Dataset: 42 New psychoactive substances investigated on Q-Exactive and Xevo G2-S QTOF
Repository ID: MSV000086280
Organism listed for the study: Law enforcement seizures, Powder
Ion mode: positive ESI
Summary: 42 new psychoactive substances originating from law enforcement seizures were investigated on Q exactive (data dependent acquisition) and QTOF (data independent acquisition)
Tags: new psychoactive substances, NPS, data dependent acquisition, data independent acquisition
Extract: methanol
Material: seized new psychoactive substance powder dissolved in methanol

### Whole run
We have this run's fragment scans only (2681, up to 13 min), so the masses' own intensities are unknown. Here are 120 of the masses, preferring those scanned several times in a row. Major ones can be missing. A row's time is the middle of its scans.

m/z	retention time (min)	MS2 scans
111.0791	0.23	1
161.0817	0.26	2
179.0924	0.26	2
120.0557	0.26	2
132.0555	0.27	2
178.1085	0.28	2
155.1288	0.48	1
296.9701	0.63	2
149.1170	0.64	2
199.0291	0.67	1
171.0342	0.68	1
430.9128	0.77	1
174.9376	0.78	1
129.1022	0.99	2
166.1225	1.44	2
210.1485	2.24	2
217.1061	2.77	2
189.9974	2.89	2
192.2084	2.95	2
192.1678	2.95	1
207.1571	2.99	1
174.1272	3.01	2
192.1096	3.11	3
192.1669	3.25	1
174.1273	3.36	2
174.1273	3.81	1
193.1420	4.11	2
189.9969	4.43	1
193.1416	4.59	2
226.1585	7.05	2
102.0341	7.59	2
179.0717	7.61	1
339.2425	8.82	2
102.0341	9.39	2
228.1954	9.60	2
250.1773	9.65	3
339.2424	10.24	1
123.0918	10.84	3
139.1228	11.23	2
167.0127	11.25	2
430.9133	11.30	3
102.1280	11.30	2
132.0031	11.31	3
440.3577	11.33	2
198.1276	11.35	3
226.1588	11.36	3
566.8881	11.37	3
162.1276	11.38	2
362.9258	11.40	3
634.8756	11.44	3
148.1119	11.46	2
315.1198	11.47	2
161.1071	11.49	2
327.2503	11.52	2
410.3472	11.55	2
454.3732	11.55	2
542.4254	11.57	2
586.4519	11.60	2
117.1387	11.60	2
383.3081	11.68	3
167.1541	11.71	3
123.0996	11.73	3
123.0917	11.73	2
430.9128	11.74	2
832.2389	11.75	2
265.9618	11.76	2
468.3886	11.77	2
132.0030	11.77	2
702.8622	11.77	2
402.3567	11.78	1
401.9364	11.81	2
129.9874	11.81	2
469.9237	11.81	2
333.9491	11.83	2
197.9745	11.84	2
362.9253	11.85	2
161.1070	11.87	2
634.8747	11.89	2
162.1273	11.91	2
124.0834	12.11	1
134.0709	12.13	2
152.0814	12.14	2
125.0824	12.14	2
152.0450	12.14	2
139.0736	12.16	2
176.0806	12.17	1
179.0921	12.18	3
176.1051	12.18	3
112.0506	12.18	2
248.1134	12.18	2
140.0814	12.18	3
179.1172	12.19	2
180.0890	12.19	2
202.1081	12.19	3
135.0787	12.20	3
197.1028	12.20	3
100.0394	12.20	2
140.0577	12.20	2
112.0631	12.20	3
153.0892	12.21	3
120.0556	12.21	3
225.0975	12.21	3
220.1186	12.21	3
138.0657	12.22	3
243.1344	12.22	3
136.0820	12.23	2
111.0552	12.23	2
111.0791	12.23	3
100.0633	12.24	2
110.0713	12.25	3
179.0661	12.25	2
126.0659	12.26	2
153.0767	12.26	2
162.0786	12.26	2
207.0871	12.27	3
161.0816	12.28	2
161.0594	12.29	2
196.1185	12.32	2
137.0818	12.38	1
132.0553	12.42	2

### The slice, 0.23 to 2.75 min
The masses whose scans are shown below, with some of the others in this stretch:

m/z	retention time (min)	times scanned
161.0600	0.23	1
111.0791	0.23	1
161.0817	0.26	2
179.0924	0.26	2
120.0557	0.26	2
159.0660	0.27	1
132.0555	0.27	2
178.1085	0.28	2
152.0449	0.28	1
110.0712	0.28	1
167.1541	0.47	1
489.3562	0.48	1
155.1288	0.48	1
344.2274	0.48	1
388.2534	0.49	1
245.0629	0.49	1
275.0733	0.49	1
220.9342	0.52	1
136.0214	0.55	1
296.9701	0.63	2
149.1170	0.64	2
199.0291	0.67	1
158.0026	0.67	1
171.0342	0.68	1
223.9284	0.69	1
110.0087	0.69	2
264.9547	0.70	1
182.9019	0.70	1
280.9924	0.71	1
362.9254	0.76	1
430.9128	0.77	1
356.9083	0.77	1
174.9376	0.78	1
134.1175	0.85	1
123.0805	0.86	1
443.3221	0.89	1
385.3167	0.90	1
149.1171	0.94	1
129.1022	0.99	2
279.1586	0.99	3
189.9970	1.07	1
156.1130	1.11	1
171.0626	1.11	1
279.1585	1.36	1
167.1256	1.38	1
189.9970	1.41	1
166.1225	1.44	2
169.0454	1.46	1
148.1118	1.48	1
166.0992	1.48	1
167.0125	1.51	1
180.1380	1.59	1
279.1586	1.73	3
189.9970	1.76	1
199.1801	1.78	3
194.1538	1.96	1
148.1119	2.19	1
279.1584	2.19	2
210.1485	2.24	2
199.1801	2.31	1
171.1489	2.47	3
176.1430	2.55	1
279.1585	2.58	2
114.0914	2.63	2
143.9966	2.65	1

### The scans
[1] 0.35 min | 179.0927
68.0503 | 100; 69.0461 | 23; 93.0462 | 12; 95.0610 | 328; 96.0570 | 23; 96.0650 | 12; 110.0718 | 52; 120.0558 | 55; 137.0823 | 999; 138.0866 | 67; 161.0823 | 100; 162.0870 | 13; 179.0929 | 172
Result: Ion C8H11N4O+, likely [M+H]+ of C8H10N4O; structure open.
Annotated peaks:
  m/z 68.0503 C4H6N+
  m/z 95.0610 C5H7N2+ (C3H4N2O lost)
  m/z 110.0718 C5H8N3+ (C3H3NO lost)
  m/z 120.0558 C6H6N3+ (C2H5NO lost)
  m/z 137.0823 C6H9N4+ (C2H2O lost)
  m/z 161.0823 C8H9N4+ (H2O lost)
  m/z 179.0929 precursor

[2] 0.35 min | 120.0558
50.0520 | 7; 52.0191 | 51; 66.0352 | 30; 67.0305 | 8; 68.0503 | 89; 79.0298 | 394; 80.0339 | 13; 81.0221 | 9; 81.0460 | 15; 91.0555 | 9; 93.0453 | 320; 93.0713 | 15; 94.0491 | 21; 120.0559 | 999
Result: The ion is C6H6N3+.
Annotated peaks:
  m/z 52.0191 C3H2N+ (C3H4N2 lost)
  m/z 66.0352 C4H4N+ (C2H2N2 lost)
  m/z 79.0298 C4H3N2+ (C2H3N lost)
  m/z 93.0453 C5H5N2+ (HCN lost)
  m/z 120.0559 precursor

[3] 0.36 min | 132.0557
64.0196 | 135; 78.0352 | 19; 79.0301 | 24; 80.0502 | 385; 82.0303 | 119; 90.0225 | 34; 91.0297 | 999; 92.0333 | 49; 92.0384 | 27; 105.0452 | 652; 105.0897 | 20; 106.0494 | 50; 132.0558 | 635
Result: The ion is C7H6N3+.
Annotated peaks:
  m/z 64.0196 C4H2N+ (C3H4N2 lost)
  m/z 91.0297 C5H3N2+ (C2H3N lost)
  m/z 105.0452 C6H5N2+ (HCN lost)
  m/z 132.0558 precursor

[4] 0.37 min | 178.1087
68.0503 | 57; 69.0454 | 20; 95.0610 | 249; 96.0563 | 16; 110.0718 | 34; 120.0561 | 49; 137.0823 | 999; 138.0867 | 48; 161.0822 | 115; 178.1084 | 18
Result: The ion is C8H12N5+.
Annotated peaks:
  m/z 68.0503 C4H6N+
  m/z 95.0610 C5H7N2+ (C3H5N3 lost)
  m/z 120.0561 C6H6N3+ (C2H6N2 lost)
  m/z 137.0823 C6H9N4+ (C2H3N lost)
  m/z 161.0822 C8H9N4+ (NH3 lost)
  m/z 178.1084 precursor

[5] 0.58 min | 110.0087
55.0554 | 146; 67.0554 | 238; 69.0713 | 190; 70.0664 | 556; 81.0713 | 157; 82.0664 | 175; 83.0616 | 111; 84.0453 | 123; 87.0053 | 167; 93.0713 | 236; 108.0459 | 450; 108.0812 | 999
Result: Formula: undetermined. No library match.

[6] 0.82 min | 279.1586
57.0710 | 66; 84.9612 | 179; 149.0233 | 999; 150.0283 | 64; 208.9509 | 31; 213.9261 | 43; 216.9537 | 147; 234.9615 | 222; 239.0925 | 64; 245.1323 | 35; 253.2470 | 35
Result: Ion C16H23O4+, likely [M+H]+ of C16H22O4; structure open. Likely class: Benzene and substituted derivatives.
Annotated peaks:
  m/z 57.0710 C4H9+
  m/z 149.0233 C8H5O3+

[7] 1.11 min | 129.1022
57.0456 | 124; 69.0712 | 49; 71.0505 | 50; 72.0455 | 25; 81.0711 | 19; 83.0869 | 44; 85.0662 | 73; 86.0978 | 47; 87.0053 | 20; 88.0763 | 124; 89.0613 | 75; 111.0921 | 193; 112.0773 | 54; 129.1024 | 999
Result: The ion is C6H13N2O+.
Annotated peaks:
  m/z 57.0456 C2H5N2+ (C4H8O lost)
  m/z 69.0712 C5H9+ (CH4N2O lost)
  m/z 71.0505 C4H7O+ (C2H6N2 lost)
  m/z 72.0455 C3H6NO+ (C3H7N lost)
  m/z 85.0662 C5H9O+ (CH4N2 lost)
  m/z 86.0978 C5H12N+ (HNCO lost)
  m/z 88.0763 C4H10NO+ (C2H3N lost)
  m/z 111.0921 C6H11N2+ (H2O lost)
  m/z 112.0773 C6H10NO+ (NH3 lost)
  m/z 129.1024 precursor

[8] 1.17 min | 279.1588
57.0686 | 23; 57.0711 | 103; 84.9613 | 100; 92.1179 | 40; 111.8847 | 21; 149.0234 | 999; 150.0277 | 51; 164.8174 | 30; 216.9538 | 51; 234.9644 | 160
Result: Ion C16H23O4+, likely [M+H]+ of C16H22O4; structure open. Likely class: Benzene and substituted derivatives.
Annotated peaks:
  m/z 57.0711 C4H9+
  m/z 149.0234 C8H5O3+

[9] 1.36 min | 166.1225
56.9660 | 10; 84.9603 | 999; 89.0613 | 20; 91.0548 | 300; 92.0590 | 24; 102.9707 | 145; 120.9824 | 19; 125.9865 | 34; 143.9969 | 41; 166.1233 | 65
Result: Best ion formula, uncertain: C10H16NO+. Much of the strong signal is not assigned to this ion.

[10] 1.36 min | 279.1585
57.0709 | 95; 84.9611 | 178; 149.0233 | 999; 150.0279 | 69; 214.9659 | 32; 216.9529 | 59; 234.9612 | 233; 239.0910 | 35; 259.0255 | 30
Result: Ion C16H23O4+, likely [M+H]+ of C16H22O4; structure open. Likely class: Benzene and substituted derivatives.
Annotated peaks:
  m/z 57.0709 C4H9+
  m/z 149.0233 C8H5O3+

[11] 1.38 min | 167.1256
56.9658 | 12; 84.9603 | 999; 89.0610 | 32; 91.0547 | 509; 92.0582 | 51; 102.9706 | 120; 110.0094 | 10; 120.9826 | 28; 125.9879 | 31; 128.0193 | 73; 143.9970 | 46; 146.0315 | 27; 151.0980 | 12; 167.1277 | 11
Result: Best ion formula, uncertain: C10H16NO+. What was isolated is the M+1 isotope of that ion.

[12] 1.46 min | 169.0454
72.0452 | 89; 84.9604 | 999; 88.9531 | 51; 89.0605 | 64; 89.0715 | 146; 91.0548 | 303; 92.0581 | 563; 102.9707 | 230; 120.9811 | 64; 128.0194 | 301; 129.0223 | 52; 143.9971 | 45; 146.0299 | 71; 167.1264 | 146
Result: Small ions: 91.0548 C7H7+. Commonly read as 91.0548 (benzyl or tropylium), though other structures fit. Formula: undetermined. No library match.

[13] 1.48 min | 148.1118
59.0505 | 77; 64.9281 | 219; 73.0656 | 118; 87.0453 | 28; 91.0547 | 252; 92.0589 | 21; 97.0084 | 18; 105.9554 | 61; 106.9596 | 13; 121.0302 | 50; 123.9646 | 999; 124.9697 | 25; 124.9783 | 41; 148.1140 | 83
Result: Best ion formula, uncertain: C10H14N+. Another ion of the same compound would help confirm this. Much of the strong signal is not assigned to this ion.

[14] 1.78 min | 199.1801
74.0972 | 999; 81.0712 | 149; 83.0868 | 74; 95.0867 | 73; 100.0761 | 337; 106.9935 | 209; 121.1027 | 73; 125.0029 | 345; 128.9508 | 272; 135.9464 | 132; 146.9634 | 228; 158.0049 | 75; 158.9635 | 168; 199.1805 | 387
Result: Ion C11H23N2O+, likely [M+H]+ of C11H22N2O; structure open. Likely class: Organic carbonic acids and derivatives.
Annotated peaks:
  m/z 74.0972 C4H12N+
  m/z 81.0712 C6H9+
  m/z 83.0868 C6H11+
  m/z 95.0867 C7H11+
  m/z 100.0761 C5H10NO+ (C6H13N lost)
  m/z 121.1027 C9H13+
  m/z 199.1805 precursor
Chance of each structure for C11H22N2O [M+H]+:
  36% 3-cyclohexyl-1,1-diethylurea, CCN(CC)C(=O)NC1CCCCC1
  64% other

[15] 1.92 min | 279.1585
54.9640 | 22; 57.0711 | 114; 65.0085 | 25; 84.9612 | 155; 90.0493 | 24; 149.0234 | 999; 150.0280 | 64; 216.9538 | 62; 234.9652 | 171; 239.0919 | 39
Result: Ion C16H23O4+, likely [M+H]+ of C16H22O4; structure open. Likely class: Benzene and substituted derivatives.
Annotated peaks:
  m/z 57.0711 C4H9+
  m/z 149.0234 C8H5O3+

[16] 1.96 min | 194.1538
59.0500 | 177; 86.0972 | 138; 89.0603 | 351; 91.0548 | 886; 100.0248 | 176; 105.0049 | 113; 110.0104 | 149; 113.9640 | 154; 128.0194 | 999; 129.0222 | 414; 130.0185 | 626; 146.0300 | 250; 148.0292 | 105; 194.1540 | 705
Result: Best ion formula, uncertain: C12H20NO+. This spectrum alone may not be enough to confirm it. Much of the strong signal is not assigned to this ion.

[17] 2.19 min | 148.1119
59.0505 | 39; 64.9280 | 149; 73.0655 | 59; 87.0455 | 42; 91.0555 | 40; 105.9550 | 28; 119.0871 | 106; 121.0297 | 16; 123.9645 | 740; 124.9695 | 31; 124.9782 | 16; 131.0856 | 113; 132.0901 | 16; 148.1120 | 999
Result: Mass differences fit NH3 to 131.0856. Small ions: 91.0555 C7H7+. Formula: undetermined. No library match.

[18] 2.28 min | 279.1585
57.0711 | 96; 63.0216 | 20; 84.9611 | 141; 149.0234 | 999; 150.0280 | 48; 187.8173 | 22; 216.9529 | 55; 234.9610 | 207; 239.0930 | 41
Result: Ion C16H23O4+, likely [M+H]+ of C16H22O4; structure open. Likely class: Benzene and substituted derivatives.
Annotated peaks:
  m/z 57.0711 C4H9+
  m/z 149.0234 C8H5O3+

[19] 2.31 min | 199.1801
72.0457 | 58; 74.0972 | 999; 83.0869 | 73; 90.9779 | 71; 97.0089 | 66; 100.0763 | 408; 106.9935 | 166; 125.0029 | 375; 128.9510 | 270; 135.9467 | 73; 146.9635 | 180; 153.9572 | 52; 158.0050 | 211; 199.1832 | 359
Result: Ion C11H23N2O+, likely [M+H]+ of C11H22N2O; structure open. Likely class: Organic carbonic acids and derivatives.
Annotated peaks:
  m/z 72.0457 C3H6NO+
  m/z 74.0972 C4H12N+
  m/z 83.0869 C6H11+
  m/z 100.0763 C5H10NO+ (C6H13N lost)
  m/z 199.1832 precursor
Chance of each structure for C11H22N2O [M+H]+:
  36% 3-cyclohexyl-1,1-diethylurea, CCN(CC)C(=O)NC1CCCCC1
  64% other

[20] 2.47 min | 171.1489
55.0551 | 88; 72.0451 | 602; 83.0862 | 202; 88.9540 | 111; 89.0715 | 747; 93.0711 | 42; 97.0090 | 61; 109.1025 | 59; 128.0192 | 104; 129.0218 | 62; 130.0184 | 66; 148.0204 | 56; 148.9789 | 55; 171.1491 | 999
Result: Ion C9H19N2O+, likely [M+H]+ of C9H18N2O; structure open.
Annotated peaks:
  m/z 55.0551 C4H7+
  m/z 72.0451 C3H6NO+ (C6H13N lost)
  m/z 83.0862 C6H11+ (C3H8N2O lost)
  m/z 89.0715 C3H9N2O+ (C6H10 lost)
  m/z 93.0711 C7H9+
  m/z 109.1025 C8H13+ (CH6N2O lost)
  m/z 171.1491 precursor
Chance of each structure for C9H18N2O [M+H]+:
  49% 3-Cyclohexyl-1,1-dimethylurea, CN(C)C(=O)NC1CCCCC1
  51% other

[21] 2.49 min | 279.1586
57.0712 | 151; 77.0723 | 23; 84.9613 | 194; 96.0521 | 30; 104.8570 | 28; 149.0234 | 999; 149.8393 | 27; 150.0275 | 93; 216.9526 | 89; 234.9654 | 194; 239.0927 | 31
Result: Ion C16H23O4+, likely [M+H]+ of C16H22O4; structure open. Likely class: Benzene and substituted derivatives.
Annotated peaks:
  m/z 57.0712 C4H9+
  m/z 149.0234 C8H5O3+

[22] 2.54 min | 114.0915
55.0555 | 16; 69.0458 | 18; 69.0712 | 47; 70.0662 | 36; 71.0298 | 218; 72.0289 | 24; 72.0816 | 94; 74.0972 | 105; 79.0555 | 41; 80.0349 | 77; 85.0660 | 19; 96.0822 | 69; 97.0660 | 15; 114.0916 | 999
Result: Ion C6H12NO+, likely [M+H]+ of C6H11NO; structure open.
Annotated peaks:
  m/z 55.0555 C4H7+ (C2H5NO lost)
  m/z 69.0712 C5H9+ (CH3NO lost)
  m/z 70.0662 C4H8N+ (C2H4O lost)
  m/z 72.0816 C4H10N+ (C2H2O lost)
  m/z 79.0555 C6H7+ (H2O + NH3 lost)
  m/z 85.0660 C5H9O+ (CH3N lost)
  m/z 96.0822 C6H10N+ (H2O lost)
  m/z 97.0660 C6H9O+ (NH3 lost)
  m/z 114.0916 precursor
Chance of each structure for C6H11NO [M+H]+:
  39% Caprolactam, OC1=NCCCCC1
  3% azepan-4-one, O=C1CCCNCC1
  3% 2-Acetylpyrrolidine, CC(=O)C1CCCN1
  55% other

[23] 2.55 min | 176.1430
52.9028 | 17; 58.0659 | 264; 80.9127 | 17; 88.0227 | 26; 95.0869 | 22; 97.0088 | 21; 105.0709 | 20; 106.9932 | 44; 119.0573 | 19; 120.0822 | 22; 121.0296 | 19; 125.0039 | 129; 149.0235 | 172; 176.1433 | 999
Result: Small ions: 120.0822 C8H10N+, 105.0709 C8H9+, 95.0869 C7H11+, 58.0659 C3H8N+. Formula: undetermined. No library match.

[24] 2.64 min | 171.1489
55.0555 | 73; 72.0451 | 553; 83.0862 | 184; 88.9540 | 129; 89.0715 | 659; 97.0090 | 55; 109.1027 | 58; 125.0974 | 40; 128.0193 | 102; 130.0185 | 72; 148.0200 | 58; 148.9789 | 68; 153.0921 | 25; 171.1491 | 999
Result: Ion C9H19N2O+, likely [M+H]+ of C9H18N2O; structure open.
Annotated peaks:
  m/z 55.0555 C4H7+
  m/z 72.0451 C3H6NO+ (C6H13N lost)
  m/z 83.0862 C6H11+ (C3H8N2O lost)
  m/z 89.0715 C3H9N2O+ (C6H10 lost)
  m/z 109.1027 C8H13+ (CH6N2O lost)
  m/z 125.0974 C8H13O+ (CH6N2 lost)
  m/z 171.1491 precursor
Chance of each structure for C9H18N2O [M+H]+:
  49% 3-Cyclohexyl-1,1-dimethylurea, CN(C)C(=O)NC1CCCCC1
  51% other

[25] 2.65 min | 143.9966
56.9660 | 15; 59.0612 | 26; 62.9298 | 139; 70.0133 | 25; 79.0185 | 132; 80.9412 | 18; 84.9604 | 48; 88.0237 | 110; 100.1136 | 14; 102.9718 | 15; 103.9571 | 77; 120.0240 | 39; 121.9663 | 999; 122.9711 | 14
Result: Reads as inorganic or metal-containing ion. This scan alone may not settle the call.

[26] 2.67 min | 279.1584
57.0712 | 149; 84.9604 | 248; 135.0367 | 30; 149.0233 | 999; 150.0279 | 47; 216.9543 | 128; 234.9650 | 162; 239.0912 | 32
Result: Ion C16H23O4+, likely [M+H]+ of C16H22O4; structure open. Likely class: Benzene and substituted derivatives.
Annotated peaks:
  m/z 57.0712 C4H9+
  m/z 149.0233 C8H5O3+

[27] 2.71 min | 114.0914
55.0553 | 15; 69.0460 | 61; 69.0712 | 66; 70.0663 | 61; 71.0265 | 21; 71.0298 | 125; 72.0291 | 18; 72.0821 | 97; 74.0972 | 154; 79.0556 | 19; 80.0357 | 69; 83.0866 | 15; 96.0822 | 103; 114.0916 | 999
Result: Ion C6H12NO+, likely [M+H]+ of C6H11NO; structure open.
Annotated peaks:
  m/z 55.0553 C4H7+ (C2H5NO lost)
  m/z 69.0712 C5H9+ (CH3NO lost)
  m/z 70.0663 C4H8N+ (C2H4O lost)
  m/z 72.0821 C4H10N+ (C2H2O lost)
  m/z 79.0556 C6H7+ (H2O + NH3 lost)
  m/z 96.0822 C6H10N+ (H2O lost)
  m/z 114.0916 precursor
Chance of each structure for C6H11NO [M+H]+:
  38% Caprolactam, OC1=NCCCCC1
  3% azepan-4-one, O=C1CCCNCC1
  3% 2-Acetylpyrrolidine, CC(=O)C1CCCN1
  56% other

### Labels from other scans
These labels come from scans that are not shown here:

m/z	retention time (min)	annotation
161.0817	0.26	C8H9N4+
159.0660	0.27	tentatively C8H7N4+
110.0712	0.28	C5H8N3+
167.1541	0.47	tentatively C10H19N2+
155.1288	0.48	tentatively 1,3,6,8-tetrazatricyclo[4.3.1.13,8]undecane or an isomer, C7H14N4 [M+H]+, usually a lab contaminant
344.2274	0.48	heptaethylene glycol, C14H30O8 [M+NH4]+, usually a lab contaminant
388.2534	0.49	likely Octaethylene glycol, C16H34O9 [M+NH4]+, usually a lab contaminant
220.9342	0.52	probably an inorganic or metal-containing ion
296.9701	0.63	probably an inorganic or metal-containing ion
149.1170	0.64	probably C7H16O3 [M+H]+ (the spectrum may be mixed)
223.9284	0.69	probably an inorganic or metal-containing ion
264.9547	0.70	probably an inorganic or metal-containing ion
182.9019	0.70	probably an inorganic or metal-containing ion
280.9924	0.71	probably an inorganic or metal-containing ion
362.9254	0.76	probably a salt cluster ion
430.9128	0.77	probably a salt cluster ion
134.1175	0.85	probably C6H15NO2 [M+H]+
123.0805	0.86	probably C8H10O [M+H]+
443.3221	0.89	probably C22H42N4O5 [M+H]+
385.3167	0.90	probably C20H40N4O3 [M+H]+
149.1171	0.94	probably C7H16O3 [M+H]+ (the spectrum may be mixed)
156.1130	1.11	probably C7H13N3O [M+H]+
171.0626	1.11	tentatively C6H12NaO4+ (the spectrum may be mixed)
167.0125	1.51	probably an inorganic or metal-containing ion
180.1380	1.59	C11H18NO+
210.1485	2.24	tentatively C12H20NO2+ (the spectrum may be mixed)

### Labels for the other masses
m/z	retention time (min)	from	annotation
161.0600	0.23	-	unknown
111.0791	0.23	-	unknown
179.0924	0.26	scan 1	probably C8H10N4O [M+H]+
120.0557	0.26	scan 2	C6H6N3+
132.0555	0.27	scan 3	C7H6N3+
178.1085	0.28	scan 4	C8H12N5+
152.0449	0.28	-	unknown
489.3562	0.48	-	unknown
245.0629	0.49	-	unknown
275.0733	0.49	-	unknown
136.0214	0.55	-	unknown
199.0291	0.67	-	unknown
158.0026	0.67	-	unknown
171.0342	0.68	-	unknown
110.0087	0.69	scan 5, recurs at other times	unknown (perhaps background, or a peak's tail)
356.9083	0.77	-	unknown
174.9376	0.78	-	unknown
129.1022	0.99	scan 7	C6H13N2O+
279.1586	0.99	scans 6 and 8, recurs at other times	probably C16H22O4 [M+H]+ (perhaps background, or a peak's tail)
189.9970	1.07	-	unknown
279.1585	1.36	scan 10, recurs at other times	probably C16H22O4 [M+H]+ (perhaps background, or a peak's tail)
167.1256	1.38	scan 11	perhaps an isotope peak of C10H16NO+
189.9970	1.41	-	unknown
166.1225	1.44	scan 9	tentatively C10H16NO+ (the spectrum may be mixed)
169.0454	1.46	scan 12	unknown
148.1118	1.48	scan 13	tentatively C10H14N+ (the spectrum may be mixed)
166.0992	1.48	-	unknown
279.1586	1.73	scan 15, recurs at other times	probably C16H22O4 [M+H]+ (perhaps background, or a peak's tail)
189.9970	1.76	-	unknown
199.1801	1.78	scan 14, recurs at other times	probably C11H22N2O [M+H]+ (perhaps background, or a peak's tail)
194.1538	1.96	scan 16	tentatively C12H20NO+ (the spectrum may be mixed)
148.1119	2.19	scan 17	unknown
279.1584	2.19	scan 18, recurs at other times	probably C16H22O4 [M+H]+ (perhaps background, or a peak's tail)
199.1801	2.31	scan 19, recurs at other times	probably C11H22N2O [M+H]+ (perhaps background, or a peak's tail)
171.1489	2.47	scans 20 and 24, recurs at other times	probably C9H18N2O [M+H]+ (perhaps background, or a peak's tail)
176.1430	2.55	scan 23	unknown
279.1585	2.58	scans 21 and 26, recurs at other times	probably C16H22O4 [M+H]+ (perhaps background, or a peak's tail)
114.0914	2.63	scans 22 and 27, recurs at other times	probably C6H11NO [M+H]+ (perhaps background, or a peak's tail)
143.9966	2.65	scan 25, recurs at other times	probably an inorganic or metal-containing ion (perhaps background, or a peak's tail)